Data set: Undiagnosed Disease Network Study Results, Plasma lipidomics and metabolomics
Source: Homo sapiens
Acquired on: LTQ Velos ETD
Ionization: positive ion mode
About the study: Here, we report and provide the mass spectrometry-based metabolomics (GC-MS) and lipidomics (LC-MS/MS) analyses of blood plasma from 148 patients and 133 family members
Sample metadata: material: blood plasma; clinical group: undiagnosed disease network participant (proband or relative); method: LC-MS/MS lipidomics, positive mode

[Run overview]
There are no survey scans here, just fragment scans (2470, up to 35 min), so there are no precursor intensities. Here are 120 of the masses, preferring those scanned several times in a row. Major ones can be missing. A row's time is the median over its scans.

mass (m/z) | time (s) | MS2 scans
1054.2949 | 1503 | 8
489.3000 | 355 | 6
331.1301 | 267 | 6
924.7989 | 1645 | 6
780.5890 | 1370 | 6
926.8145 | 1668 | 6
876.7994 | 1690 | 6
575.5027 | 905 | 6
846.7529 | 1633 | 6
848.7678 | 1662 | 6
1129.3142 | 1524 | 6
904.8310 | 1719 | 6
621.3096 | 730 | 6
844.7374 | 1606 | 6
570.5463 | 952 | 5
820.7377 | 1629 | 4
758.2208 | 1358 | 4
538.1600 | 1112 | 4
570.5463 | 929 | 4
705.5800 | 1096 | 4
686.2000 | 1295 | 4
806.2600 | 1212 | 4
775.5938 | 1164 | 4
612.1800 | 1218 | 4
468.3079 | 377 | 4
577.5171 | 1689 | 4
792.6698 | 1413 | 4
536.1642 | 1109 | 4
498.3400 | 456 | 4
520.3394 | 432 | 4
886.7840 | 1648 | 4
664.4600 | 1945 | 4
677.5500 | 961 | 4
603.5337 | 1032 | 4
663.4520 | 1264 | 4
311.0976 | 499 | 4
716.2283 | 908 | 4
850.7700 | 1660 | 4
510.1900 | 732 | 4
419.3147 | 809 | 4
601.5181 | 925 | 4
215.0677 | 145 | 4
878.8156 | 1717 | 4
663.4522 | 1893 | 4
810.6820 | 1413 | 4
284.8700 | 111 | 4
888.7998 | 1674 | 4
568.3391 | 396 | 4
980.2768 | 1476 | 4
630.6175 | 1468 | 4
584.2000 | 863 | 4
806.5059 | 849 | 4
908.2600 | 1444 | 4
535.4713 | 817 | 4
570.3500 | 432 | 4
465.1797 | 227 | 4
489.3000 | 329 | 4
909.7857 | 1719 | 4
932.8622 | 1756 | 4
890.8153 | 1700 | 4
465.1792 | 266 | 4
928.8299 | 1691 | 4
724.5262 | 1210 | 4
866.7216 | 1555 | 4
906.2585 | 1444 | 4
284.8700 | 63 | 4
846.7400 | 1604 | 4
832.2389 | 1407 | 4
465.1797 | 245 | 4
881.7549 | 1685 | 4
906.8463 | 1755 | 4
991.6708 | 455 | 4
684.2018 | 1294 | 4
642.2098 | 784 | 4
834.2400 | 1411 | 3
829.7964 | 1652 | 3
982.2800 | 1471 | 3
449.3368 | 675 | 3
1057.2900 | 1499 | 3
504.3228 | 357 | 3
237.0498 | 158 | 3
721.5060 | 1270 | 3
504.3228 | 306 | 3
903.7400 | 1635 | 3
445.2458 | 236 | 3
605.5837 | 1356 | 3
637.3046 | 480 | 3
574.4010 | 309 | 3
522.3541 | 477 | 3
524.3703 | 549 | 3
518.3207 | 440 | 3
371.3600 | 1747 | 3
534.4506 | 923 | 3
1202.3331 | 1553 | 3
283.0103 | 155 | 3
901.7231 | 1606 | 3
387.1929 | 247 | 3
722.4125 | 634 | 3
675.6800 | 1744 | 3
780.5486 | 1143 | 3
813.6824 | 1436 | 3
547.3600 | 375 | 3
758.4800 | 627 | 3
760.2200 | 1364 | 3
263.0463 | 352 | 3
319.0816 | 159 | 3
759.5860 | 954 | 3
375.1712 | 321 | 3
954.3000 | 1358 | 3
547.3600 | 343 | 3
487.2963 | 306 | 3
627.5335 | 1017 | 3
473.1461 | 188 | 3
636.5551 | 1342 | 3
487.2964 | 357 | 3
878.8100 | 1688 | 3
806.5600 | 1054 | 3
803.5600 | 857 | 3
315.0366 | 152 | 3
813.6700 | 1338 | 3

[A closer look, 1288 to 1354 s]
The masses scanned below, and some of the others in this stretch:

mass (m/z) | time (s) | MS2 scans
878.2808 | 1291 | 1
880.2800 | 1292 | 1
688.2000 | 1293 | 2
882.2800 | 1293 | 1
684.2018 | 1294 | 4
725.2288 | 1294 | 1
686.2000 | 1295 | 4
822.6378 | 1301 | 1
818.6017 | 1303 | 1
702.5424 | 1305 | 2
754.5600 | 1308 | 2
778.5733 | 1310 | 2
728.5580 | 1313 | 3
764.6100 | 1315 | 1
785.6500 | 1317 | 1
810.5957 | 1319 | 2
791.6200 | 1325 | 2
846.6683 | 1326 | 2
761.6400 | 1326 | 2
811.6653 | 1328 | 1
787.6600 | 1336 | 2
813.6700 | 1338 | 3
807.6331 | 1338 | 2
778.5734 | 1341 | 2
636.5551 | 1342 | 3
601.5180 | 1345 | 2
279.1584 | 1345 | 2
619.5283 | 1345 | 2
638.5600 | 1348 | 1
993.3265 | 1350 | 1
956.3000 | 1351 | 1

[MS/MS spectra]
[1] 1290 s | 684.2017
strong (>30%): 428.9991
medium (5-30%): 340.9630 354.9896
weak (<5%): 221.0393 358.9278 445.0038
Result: Reads as siloxane background ion. A better scan would help confirm this. Estimated probability 0.93.

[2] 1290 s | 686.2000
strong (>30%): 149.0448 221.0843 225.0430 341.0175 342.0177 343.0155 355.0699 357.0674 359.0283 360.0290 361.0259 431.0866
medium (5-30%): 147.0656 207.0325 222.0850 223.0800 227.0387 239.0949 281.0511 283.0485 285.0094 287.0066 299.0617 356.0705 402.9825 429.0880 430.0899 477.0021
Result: Low-mass fragments fit 149.0448 C5H9O5+.

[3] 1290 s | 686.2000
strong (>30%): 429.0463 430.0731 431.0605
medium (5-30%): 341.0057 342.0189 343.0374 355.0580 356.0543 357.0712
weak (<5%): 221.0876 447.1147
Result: Reads as siloxane background ion. A better scan would help confirm this. Estimated probability 0.93.

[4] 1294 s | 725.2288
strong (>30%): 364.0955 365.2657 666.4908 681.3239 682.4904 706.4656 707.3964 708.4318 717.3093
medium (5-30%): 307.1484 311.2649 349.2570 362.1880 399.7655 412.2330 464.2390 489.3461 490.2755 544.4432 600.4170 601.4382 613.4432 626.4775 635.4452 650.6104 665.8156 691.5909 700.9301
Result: Best ion formula, uncertain: C33H41O18+. A better scan would help confirm this. Some main peaks are unassigned, so the spectrum may be mixed.

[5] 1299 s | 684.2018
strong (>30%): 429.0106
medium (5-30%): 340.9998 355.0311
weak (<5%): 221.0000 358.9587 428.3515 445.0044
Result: Reads as siloxane background ion. A better scan would help confirm this. Estimated probability 0.93.

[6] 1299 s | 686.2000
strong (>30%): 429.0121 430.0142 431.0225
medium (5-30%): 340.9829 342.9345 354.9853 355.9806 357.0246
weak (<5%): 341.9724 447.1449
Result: Reads as siloxane background ion. A better scan would help confirm this. Estimated probability 0.93.

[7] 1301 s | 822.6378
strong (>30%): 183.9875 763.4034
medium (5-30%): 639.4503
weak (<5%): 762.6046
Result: Best ion formula, uncertain: C48H89NO7P+. A better scan would help confirm this.

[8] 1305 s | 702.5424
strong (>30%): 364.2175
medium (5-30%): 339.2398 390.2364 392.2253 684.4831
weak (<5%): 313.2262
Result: Best ion formula, uncertain: C39H77NO7P+. A better scan would help confirm this. Estimated probability 0.84.

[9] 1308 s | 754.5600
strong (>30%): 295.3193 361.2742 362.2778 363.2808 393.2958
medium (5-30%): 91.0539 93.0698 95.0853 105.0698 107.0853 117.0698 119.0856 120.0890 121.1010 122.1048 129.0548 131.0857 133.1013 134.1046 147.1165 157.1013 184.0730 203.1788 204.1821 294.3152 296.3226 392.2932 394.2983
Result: Low-mass fragments fit 133.1013 C10H13+, 119.0856 C9H11+, 105.0698 C8H9+, 95.0853 C7H11+, 91.0539 C7H7+.

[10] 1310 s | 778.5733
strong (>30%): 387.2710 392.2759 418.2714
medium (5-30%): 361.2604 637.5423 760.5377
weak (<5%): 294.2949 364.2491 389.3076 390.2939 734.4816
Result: Best ion formula, uncertain: C45H81NO7P+. A better scan would help confirm this.

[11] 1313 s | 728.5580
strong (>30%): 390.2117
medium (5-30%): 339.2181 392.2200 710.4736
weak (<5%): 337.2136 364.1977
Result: Composition C41H79NO7P+; not identified further. A better scan would help confirm this.

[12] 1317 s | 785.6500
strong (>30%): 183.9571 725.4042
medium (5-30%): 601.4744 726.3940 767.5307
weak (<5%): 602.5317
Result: Best ion formula, uncertain: C45H90N2O6P+.

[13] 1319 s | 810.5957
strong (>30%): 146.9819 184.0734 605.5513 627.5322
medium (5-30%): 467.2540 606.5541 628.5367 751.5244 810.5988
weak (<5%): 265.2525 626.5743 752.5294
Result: Composition C44H86NNaO8P+; not identified further. A better scan would help confirm this. Estimated probability 0.90.

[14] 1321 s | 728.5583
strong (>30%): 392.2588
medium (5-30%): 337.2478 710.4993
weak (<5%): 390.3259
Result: Likely the lipid PE 36:1 (C41H80NO8P, [M+H-H2O]+). A better scan would help confirm this. Estimated probability 0.76.

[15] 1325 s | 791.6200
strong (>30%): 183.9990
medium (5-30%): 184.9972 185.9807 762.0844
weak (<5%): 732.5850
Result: Best ion formula, uncertain: C47H84NO8+. The selected precursor is its M+1 isotope peak.

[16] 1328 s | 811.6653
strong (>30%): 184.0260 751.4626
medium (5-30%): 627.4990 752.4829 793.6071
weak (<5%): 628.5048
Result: Best ion formula, uncertain: C47H92N2O6P+. A better scan would help confirm this.

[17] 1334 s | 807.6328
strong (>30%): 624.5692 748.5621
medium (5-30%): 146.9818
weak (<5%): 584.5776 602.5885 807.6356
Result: Peaks explained: 748.5621 C42H80NNaO6P+, 146.9818 C2H5NaO4P+. A weak lead: SM 40:2;O2, C45H89N2O6P, [M+Na]+. Estimated probability 0.51.

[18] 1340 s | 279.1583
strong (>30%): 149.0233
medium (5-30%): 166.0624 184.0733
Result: [M+H]+ of C16H22O4; a weak lead is Dibutyl phthalate, CCCCOC(=O)c1ccccc1C(=O)OCCCC or something close to it. Estimated probability 0.51. Class: Benzene and substituted derivatives.

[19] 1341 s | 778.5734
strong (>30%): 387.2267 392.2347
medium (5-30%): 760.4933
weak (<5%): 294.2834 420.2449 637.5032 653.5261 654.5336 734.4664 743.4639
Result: Best ion formula, uncertain: C45H81NO7P+. A better scan would help confirm this. Estimated probability 0.71.

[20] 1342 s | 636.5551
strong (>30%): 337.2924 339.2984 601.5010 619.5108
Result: Reads as inorganic or metal-containing ion. Estimated probability 0.80.

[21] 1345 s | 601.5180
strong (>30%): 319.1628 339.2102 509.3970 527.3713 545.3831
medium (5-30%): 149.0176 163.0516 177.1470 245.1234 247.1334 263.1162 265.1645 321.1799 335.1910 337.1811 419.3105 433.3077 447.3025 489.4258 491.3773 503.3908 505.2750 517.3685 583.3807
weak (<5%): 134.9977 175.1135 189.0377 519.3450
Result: Best ion formula, uncertain: C39H69O4+. A better scan would help confirm this. Some main peaks are unassigned, so the spectrum may be mixed.

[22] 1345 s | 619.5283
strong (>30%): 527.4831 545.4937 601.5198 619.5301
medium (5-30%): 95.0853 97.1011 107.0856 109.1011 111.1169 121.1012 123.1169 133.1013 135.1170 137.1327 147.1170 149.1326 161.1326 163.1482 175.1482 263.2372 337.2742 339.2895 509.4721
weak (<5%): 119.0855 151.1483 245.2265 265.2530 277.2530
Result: Peaks explained: 601.5198 C39H69O4+, 545.4937 C36H65O3+, 527.4831 C36H63O2+, 109.1011 C8H13+, 97.1011 C7H13+, 95.0853 C7H11+. C39H71O5+; most likely C39H70O5 as [M+H]+. No structure assigned. Estimated probability 0.85.

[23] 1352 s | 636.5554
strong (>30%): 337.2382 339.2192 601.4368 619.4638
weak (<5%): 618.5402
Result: Comes out with scan 22, and the two masses fit one molecule, C39H70O5, as [M+H]+ there and [M+NH4]+ here. The ion is then C39H74NO5+.

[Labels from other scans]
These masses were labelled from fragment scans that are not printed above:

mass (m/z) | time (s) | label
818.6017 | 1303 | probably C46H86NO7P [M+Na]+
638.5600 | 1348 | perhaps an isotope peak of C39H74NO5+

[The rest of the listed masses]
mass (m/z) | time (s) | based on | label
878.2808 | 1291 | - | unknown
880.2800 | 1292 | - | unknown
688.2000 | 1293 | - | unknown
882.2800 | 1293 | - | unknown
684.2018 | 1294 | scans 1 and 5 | probably a siloxane background ion
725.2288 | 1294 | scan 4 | tentatively C33H41O18+ (the spectrum may be mixed)
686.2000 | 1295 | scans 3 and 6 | probably a siloxane background ion
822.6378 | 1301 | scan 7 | tentatively C48H89NO7P+
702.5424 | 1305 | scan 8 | tentatively C39H77NO7P+
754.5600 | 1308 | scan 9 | unknown
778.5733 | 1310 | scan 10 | tentatively C45H81NO7P+
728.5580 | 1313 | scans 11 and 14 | likely PE 36:1, C41H80NO8P [M+H-H2O]+
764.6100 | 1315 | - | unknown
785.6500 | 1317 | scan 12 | tentatively C45H90N2O6P+
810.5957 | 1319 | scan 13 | probably C44H86NNaO8P+
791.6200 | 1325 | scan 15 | perhaps an isotope peak of C47H84NO8+
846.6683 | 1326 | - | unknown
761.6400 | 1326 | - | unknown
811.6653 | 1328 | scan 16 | tentatively C47H92N2O6P+
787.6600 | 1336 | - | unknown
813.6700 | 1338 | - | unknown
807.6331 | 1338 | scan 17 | tentatively SM 40:2;O2, C45H89N2O6P [M+Na]+
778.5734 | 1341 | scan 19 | tentatively C45H81NO7P+
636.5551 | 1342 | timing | probably [M+NH4]+ of the molecule that gives 619.5283 (C39H70O5)
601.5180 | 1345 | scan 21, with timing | probably [M+H-H2O]+ of the molecule that gives 619.5283 (C39H70O5)
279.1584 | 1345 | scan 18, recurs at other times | tentatively Dibutyl phthalate or an isomer, C16H22O4 [M+H]+, usually a lab contaminant (perhaps background, or a peak's tail)
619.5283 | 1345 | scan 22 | probably C39H70O5 [M+H]+
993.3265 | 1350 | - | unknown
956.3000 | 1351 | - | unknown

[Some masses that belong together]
- At 1345 s, 3 masses probably come from one molecule, C39H70O5: 619.5283 [M+H]+, 636.5551 [M+NH4]+ and 601.5180 [M+H-H2O]+.